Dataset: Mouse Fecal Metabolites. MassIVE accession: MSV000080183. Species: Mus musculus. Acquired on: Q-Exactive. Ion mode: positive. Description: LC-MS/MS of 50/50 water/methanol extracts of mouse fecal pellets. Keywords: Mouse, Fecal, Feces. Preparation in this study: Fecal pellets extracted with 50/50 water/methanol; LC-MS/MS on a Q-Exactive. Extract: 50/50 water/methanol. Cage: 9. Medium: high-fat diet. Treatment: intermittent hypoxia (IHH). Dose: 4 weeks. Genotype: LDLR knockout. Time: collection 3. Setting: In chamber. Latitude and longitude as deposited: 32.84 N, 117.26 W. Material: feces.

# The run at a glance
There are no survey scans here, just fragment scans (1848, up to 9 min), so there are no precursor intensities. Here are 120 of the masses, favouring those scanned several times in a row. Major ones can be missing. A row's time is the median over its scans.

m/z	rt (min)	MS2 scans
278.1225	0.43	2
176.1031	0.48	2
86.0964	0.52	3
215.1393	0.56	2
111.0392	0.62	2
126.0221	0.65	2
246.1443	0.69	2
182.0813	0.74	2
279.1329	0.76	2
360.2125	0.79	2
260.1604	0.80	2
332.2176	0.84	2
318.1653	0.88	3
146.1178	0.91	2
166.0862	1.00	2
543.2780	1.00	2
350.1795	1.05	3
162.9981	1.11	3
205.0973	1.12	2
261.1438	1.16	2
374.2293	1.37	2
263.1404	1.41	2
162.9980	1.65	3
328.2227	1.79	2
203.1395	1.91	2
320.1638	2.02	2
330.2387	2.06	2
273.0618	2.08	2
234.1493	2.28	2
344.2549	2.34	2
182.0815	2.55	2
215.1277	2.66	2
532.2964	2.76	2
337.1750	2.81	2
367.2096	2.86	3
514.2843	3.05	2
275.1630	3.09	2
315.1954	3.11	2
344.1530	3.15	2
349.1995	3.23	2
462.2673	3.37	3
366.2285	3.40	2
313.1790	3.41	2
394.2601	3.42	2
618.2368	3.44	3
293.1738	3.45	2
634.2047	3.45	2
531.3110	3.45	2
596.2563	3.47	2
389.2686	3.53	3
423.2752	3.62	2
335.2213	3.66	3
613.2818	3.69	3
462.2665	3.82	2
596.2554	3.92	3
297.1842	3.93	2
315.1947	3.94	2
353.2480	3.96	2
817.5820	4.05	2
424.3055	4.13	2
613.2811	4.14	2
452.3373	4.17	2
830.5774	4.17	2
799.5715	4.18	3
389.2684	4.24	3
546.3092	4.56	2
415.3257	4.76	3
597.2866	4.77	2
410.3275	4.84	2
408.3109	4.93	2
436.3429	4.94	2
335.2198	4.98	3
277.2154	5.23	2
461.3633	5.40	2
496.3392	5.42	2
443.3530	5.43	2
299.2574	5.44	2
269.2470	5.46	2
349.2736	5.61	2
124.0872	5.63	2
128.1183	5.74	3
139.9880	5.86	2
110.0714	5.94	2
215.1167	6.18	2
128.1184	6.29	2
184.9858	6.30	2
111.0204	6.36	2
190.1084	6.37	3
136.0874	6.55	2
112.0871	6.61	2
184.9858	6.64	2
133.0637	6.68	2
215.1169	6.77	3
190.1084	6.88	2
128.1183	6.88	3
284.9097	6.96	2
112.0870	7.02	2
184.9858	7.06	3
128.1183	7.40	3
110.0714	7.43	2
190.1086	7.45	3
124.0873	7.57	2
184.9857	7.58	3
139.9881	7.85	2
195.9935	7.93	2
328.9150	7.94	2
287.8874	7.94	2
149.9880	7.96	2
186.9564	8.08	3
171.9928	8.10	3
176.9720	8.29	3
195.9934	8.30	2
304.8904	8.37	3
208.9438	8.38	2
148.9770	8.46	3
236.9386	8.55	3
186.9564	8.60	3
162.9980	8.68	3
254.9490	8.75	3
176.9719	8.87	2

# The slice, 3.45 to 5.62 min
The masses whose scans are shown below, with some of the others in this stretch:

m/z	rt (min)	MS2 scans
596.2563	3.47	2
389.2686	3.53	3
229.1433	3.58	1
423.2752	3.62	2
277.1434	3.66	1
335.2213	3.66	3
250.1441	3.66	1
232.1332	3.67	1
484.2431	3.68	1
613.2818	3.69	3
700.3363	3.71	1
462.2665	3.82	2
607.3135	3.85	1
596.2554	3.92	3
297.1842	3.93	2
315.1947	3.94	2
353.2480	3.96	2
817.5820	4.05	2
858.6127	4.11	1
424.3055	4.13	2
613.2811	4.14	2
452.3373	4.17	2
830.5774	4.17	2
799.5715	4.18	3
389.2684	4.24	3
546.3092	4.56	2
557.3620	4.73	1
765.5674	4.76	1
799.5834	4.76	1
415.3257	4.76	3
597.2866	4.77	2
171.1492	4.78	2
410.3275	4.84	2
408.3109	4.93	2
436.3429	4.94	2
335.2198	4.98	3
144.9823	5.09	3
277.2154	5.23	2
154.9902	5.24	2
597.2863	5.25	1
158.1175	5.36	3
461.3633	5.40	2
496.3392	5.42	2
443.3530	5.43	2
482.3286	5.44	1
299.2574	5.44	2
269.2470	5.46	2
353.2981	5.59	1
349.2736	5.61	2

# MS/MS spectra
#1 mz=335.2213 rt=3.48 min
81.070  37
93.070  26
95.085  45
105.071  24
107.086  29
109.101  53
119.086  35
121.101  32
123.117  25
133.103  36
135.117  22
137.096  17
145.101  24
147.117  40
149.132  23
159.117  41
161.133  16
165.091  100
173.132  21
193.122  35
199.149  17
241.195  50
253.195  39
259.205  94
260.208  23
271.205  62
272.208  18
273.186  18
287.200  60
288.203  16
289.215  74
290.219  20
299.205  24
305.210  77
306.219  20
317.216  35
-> Likely formula C20H30O4 ([M+H]+, ion C20H31O4+). (p = 0.81).
Peak assignments: 81.070 = C6H9+; 93.070 = C7H9+; 95.085 = C7H11+; 107.086 = C8H11+; 109.101 = C8H13+; 119.086 = C9H11+; 121.101 = C9H13+; 123.117 = C9H15+; 135.117 = C10H15+; 137.096 = C9H13O+; 145.101 = C11H13+; 147.117 = C11H15+; 149.132 = C11H17+; 159.117 = C12H15+; 161.133 = C12H17+; 165.091 = C10H13O2+; 173.132 = C13H17+; 193.122 = C12H17O2+; 199.149 = C15H19+; 241.195 = C18H25+ (C2H6O4 lost); 253.195 = C19H25+; 259.205 = C18H27O+ (C2H4O3 lost); 271.205 = C19H27O+ (CH2O2 + H2O lost); 273.186 = C18H25O2+ (C2H6O2 lost); 287.200 = C19H27O2+ (CH4O2 lost); 289.215 = C19H29O2+ (CH2O2 lost); 305.210 = C19H29O3+ (CH2O lost); 306.219 = C19H30O3+•

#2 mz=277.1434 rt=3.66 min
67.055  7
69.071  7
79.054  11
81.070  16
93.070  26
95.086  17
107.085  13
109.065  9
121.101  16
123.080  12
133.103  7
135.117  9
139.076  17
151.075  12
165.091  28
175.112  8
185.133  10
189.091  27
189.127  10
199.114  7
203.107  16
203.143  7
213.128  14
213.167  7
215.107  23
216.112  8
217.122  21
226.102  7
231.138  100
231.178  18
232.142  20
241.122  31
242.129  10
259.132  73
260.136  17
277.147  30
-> Likely formula C16H20O4 ([M+H]+, ion C16H21O4+). (p = 0.82).
Structure candidates, most likely first: CC1=C(C)C(=O)C(CCC2(C)CCC(=O)O2)=C(C)C1=O as [M+H]+: 21%; CC(=CCC1=C(C)C(=O)C(C)=C(C)C1=O)CCC(=O)O as [M+H]+: 16%; Tocopheronic acid, CC1=C(C)C(=O)C(CCC(C)(O)CCC(=O)O)=C(C)C1=O as [M+H-H2O]+: 7%; other: 56%
Peak assignments: 67.055 = C5H7+; 69.071 = C5H9+; 79.054 = C6H7+; 81.070 = C6H9+; 93.070 = C7H9+; 95.086 = C7H11+; 107.085 = C8H11+; 109.065 = C7H9O+; 121.101 = C9H13+; 123.080 = C8H11O+; 135.117 = C10H15+; 139.076 = C8H11O2+; 151.075 = C9H11O2+; 165.091 = C10H13O2+; 175.112 = C12H15O+; 185.133 = C14H17+ (C2H4O4 lost); 189.091 = C12H13O2+ (C4H8O2 lost); 189.127 = C13H17O+ (C3H4O3 lost); 203.107 = C13H15O2+ (C3H6O2 lost); 203.143 = C14H19O+ (C2H2O3 lost); 213.128 = C15H17O+ (CH2O2 + H2O lost); 215.107 = C14H15O2+ (C2H6O2 lost); 217.122 = C14H17O2+ (C2H4O2 lost); 231.138 = C15H19O2+ (CH2O2 lost); 241.122 = C16H17O2+ (2 H2O lost); 259.132 = C16H19O3+ (H2O lost)

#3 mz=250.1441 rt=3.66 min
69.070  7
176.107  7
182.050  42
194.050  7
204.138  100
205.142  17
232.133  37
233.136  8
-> The ion is C14H20NO3+. (p = 1.00).
Peak assignments: 69.070 = C5H9+; 176.107 = C11H14NO+ (C3H6O2 lost); 204.138 = C13H18NO+ (CH2O2 lost); 232.133 = C14H18NO2+ (H2O lost)

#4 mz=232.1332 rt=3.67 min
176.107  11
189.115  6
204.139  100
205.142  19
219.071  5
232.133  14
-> The ion is C14H18NO2+. (p = 1.00).
Peak assignments: 176.107 = C11H14NO+ (C3H4O lost); 204.139 = C13H18NO+ (CO lost); 232.133 = precursor

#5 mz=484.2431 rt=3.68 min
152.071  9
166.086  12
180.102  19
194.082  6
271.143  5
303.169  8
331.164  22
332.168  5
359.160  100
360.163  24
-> Likely formula C26H33N3O6 ([M+H]+, ion C26H34N3O6+). (p = 0.93). Class: Tetrapyrroles and derivatives.
Peak assignments: 152.071 = C8H10NO2+; 166.086 = C9H12NO2+; 180.102 = C10H14NO2+; 194.082 = C10H12NO3+; 271.143 = C16H19N2O2+; 303.169 = C17H23N2O3+; 331.164 = C18H23N2O4+; 359.160 = C19H23N2O5+

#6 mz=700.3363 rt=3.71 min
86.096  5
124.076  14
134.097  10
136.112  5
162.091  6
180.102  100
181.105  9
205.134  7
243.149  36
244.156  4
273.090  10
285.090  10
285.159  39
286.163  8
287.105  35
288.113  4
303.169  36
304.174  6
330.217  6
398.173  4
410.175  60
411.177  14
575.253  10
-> Likely formula C35H49N5O8S ([M+H]+, ion C35H50N5O8S+). (p = 0.93).
Structure candidates for C35H49N5O8S [M+H]+, most likely first: CCC1=C(C)C(Cc2[nH]c(Cc3[nH]c(CC4NC(=O)C(C)=C4CC)c(C)c3CCC(=O)O)c(CCC(=O)NCCS(=O)(=O)O)c2C)NC1=O (in silico): 6%; CCC1=C(C)C(Cc2[nH]c(Cc3[nH]c(CC4NC(=O)C(C)=C4CC)c(C)c3CCC(=O)NCCS(=O)(=O)O)c(CCC(=O)O)c2C)NC1=O (in silico): 5%; other: 89%
Peak assignments: 86.096 = C5H12N+; 124.076 = C7H10NO+; 134.097 = C9H12N+; 136.112 = C9H14N+; 162.091 = C10H12NO+; 180.102 = C10H14NO2+; 205.134 = C12H17N2O+; 243.149 = C15H19N2O+; 244.156 = C13H18N5+; 303.169 = C17H23N2O3+; 330.217 = C19H28N3O2+; 410.175 = C19H28N3O5S+; 575.253 = C28H39N4O7S+

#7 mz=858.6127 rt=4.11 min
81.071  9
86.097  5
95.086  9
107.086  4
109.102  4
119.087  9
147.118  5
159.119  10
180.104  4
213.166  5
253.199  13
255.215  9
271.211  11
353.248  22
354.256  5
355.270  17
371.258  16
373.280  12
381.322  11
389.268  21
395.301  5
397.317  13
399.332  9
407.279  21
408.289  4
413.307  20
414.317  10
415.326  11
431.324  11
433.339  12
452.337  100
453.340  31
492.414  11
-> Low-mass fragments fit 95.086 C7H11+, 81.071 C6H9+. No confident formula. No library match.

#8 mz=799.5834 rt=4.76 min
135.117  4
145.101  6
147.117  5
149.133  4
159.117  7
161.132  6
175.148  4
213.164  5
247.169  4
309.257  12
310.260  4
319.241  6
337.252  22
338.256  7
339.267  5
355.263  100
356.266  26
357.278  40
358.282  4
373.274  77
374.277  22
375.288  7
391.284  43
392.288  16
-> Low-mass fragments fit 161.132 C12H17+, 159.117 C12H15+, 145.101 C11H13+. No confident formula. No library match.

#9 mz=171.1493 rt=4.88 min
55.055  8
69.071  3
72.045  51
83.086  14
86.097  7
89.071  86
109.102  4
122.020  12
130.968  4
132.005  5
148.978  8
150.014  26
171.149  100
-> [M+H]+ of C9H18N2O; best candidate, uncertain: 3-Cyclohexyl-1,1-dimethylurea, CN(C)C(=O)NC1CCCCC1. (p = 0.62).
Structure candidates for C9H18N2O [M+H]+, most likely first: 3-Cyclohexyl-1,1-dimethylurea, CN(C)C(=O)NC1CCCCC1: 62%; other: 38%
Peak assignments: 55.055 = C4H7+; 69.071 = C5H9+; 72.045 = C3H6NO+ (C6H13N lost); 83.086 = C6H11+ (C3H8N2O lost); 86.097 = C5H12N+ (C4H7NO lost); 89.071 = C3H9N2O+ (C6H10 lost); 109.102 = C8H13+ (CH6N2O lost); 171.149 = precursor

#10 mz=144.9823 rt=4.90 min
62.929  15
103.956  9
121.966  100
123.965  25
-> Reads as inorganic or metal-containing ion. (p = 0.80)

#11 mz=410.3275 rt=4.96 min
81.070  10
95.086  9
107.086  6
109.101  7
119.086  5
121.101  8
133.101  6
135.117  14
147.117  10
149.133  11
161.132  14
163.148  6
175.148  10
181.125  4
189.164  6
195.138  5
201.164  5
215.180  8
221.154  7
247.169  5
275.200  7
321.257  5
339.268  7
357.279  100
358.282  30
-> Likely Deoxycholic acid, CC(CCC(=O)O)C1CCC2C3CCC4CC(O)CCC4(C)C3CC(O)C12C or a close isomer (C24H40O4, [M+NH4]+). (p = 0.85). Class: Steroids and steroid derivatives.
Structure candidates for C24H40O4 [M+NH4]+, most likely first: Deoxycholic acid, CC(CCC(=O)O)C1CCC2C3CCC4CC(O)CCC4(C)C3CC(O)C12C: 41%; Hyodeoxycholic acid, CC(CCC(=O)O)C1CCC2C3CC(O)C4CC(O)CCC4(C)C3CCC12C: 8%; ChenoDeoxyCholic acid, CC(CCC(=O)O)C1CCC2C3C(O)CC4CC(O)CCC4(C)C3CCC12C: 8%; CC(CCC(=O)O)C1CCC2C3CCC4CC(O)CCC4(C)C3C(O)CC12C: 4%; 11beta,12beta-Dihydroxy-5beta-cholan-24-oic Acid, CC(CCC(=O)O)C1CCC2C3CCC4CCCCC4(C)C3C(O)C(O)C12C: 4%; other: 35%
Peak assignments: 81.070 = C6H9+; 95.086 = C7H11+; 107.086 = C8H11+; 109.101 = C8H13+; 119.086 = C9H11+; 121.101 = C9H13+; 133.101 = C10H13+; 135.117 = C10H15+; 147.117 = C11H15+; 149.133 = C11H17+; 161.132 = C12H17+; 163.148 = C12H19+; 175.148 = C13H19+; 189.164 = C14H21+; 195.138 = C12H19O2+; 201.164 = C15H21+; 215.180 = C16H23+; 221.154 = C14H21O2+; 321.257 = C24H33+; 339.268 = C24H35O+; 357.279 = C24H37O2+ (2 H2O + NH3 lost)

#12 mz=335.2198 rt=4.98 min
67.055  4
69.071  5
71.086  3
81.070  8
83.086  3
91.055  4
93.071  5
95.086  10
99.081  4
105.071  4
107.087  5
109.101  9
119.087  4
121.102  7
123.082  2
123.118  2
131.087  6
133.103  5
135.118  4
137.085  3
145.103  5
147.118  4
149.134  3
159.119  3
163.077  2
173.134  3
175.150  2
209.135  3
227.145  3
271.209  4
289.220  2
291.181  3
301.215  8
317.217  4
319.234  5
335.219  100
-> Low-mass fragments fit 123.118 C9H15+, 123.082 C8H11O+, 121.102 C9H13+, 109.101 C8H13+, 105.071 C8H9+, 99.081 C6H11O+, 95.086 C7H11+, 93.071 C7H9+, 91.055 C7H7+, 83.086 C6H11+, 81.070 C6H9+, 71.086 C5H11+, 69.071 C5H9+, 67.055 C5H7+. Commonly read as 91.055 (benzyl or tropylium), though other structures fit. Ranked ion formulas (unconfirmed): C20H31O4+ 0.27. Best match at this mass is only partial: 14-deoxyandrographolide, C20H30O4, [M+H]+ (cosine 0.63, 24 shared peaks).

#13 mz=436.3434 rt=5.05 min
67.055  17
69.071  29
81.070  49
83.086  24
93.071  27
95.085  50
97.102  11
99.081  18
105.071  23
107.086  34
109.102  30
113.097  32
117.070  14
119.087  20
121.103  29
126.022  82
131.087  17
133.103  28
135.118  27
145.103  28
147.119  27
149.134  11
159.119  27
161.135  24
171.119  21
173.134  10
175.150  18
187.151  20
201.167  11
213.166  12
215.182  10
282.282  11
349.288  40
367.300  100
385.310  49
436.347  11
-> Best ion formula, uncertain: C26H46NO4+.

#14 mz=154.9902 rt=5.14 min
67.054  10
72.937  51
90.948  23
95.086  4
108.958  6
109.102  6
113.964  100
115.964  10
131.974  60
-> Reads as inorganic or metal-containing ion. (p = 0.80)

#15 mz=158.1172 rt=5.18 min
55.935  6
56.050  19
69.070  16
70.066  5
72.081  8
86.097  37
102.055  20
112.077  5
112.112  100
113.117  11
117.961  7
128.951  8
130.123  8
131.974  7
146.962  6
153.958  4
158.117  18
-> Likely formula C8H15NO2 ([M+H]+, ion C8H16NO2+). (p = 0.88).
Structure candidates for C8H15NO2 [M+H]+, most likely first: 2-methyl-4-(2-methylpropyl)-1,3-oxazolidin-5-one, CC(C)CC1NC(C)OC1=O: 9%; 2-(ethenylamino)-4-methylpentanoic acid, C=CNC(CC(C)C)C(=O)O: 5%; other: 86%
Peak assignments: 56.050 = C3H6N+; 69.070 = C5H9+ (C3H7NO2 lost); 70.066 = C4H8N+ (C4H8O2 lost); 72.081 = C4H10N+ (C4H6O2 lost); 86.097 = C5H12N+ (C3H4O2 lost); 102.055 = C4H8NO2+ (C4H8 lost); 112.077 = C6H10NO+ (C2H6O lost); 112.112 = C7H14N+ (CH2O2 lost); 130.123 = C7H16NO+ (CO lost); 158.117 = precursor

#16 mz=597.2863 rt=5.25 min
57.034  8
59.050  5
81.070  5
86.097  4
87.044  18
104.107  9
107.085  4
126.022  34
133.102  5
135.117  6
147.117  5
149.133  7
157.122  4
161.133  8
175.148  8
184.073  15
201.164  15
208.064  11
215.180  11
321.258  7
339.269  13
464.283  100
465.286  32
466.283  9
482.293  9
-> [M+NH4]+ of C26H45NO9S2; best candidate, uncertain: Taurochenodeoxycholic acid 3-sulfate, CC(CCC(=O)NCCS(=O)(=O)O)C1CCC2C3C(O)CC4CC(OS(=O)(=O)O)CCC4(C)C3CCC12C. (p = 0.51). Class: Steroids and steroid derivatives.
Structure candidates for C26H45NO9S2 [M+NH4]+, most likely first: Taurochenodeoxycholic acid 3-sulfate, CC(CCC(=O)NCCS(=O)(=O)O)C1CCC2C3C(O)CC4CC(OS(=O)(=O)O)CCC4(C)C3CCC12C: 51%; Taurochenodeoxycholic acid 7-sulfate, CC(CCC(=O)NCCS(=O)(=O)O)C1CCC2C3C(OS(=O)(=O)O)CC4CC(O)CCC4(C)C3CCC12C: 15%; taurodeoxycholic acid 3-sulfate, CC(CCC(=O)NCCS(=O)(=O)O)C1CCC2C3CCC4CC(OS(=O)(=O)O)CCC4(C)C3CC(O)C12C: 6%; other: 28%
Peak assignments: 57.034 = C3H5O+; 59.050 = C3H7O+; 81.070 = C6H9+; 86.097 = C5H12N+; 87.044 = C4H7O2+; 104.107 = C5H14NO+; 107.085 = C8H11+; 126.022 = C2H8NO3S+; 133.102 = C10H13+; 135.117 = C10H15+; 147.117 = C11H15+; 149.133 = C11H17+; 157.122 = C9H17O2+; 161.133 = C12H17+; 175.148 = C13H19+; 201.164 = C15H21+; 208.064 = C7H14NO4S+; 215.180 = C16H23+; 339.269 = C24H35O+

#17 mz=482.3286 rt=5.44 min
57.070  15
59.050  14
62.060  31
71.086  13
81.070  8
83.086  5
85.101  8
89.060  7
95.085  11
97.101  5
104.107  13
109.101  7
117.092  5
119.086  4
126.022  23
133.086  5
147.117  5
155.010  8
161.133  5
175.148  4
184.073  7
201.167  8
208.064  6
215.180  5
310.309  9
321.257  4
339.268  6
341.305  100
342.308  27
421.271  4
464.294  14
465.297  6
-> Low-mass fragments fit 147.117 C11H15+, 109.101 C8H13+, 104.107 C5H14NO+, 95.085 C7H11+, 89.060 C4H9O2+, 85.101 C6H13+, 81.070 C6H9+, 71.086 C5H11+, 62.060 C2H8NO+, 59.050 C3H7O+, 57.070 C4H9+. Ranked ion formulas (unconfirmed): C27H48NO4S+ 0.44. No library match.

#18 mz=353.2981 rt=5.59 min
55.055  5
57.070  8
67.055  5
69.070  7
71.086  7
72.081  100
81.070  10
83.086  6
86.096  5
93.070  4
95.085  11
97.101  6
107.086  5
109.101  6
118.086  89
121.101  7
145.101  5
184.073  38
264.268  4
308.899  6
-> Low-mass fragments fit 121.101 C9H13+, 118.086 C5H12NO2+, 109.101 C8H13+, 97.101 C7H13+, 95.085 C7H11+, 83.086 C6H11+, 81.070 C6H9+, 72.081 C4H10N+, 71.086 C5H11+, 69.070 C5H9+, 67.055 C5H7+, 57.070 C4H9+. No confident formula. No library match.

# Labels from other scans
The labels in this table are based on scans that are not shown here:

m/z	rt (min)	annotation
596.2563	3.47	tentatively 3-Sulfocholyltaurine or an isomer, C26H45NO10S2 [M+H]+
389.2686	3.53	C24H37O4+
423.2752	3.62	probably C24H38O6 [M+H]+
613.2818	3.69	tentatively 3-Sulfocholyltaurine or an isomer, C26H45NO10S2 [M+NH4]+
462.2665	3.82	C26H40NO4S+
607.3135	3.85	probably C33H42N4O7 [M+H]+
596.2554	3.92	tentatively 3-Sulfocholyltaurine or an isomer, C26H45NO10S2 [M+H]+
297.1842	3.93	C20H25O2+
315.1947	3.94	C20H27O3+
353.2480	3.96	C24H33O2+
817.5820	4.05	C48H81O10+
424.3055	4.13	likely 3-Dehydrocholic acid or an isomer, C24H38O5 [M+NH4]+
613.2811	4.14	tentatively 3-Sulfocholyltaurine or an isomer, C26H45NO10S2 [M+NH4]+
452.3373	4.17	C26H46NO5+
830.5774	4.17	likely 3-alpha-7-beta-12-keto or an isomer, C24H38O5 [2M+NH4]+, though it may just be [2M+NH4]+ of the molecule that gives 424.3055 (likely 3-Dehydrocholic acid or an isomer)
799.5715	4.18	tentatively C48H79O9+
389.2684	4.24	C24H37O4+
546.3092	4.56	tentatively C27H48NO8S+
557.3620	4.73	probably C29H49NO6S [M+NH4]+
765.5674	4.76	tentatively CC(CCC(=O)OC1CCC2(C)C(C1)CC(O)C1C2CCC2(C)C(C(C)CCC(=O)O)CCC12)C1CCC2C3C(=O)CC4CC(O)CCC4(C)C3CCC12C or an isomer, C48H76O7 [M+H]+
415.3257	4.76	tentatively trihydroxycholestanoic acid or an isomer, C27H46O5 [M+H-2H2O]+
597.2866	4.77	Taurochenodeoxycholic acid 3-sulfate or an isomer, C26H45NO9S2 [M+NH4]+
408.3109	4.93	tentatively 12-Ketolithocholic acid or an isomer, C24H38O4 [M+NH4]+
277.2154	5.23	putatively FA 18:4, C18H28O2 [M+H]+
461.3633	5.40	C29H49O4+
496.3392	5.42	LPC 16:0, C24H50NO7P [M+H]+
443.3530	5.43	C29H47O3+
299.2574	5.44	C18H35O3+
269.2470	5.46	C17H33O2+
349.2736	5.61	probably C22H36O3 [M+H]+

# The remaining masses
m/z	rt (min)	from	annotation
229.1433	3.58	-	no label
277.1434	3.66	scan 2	probably C16H20O4 [M+H]+
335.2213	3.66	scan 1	probably C20H30O4 [M+H]+
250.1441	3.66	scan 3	C14H20NO3+
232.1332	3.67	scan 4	C14H18NO2+
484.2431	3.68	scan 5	probably C26H33N3O6 [M+H]+
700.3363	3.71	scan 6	probably C35H49N5O8S [M+H]+
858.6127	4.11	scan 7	no label
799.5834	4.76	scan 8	no label
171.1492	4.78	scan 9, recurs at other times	tentatively 3-Cyclohexyl-1,1-dimethylurea, C9H18N2O [M+H]+ (perhaps background, or a peak's tail)
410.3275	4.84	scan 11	likely Deoxycholic acid or an isomer, C24H40O4 [M+NH4]+
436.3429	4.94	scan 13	tentatively C26H46NO4+
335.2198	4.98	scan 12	no label
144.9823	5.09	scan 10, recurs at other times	probably an inorganic or metal-containing ion (perhaps background, or a peak's tail)
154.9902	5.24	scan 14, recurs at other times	probably an inorganic or metal-containing ion (perhaps background, or a peak's tail)
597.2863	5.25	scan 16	tentatively Taurochenodeoxycholic acid 3-sulfate, C26H45NO9S2 [M+NH4]+
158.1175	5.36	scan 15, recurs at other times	probably C8H15NO2 [M+H]+ (perhaps background, or a peak's tail)
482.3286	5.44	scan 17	no label
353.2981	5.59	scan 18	no label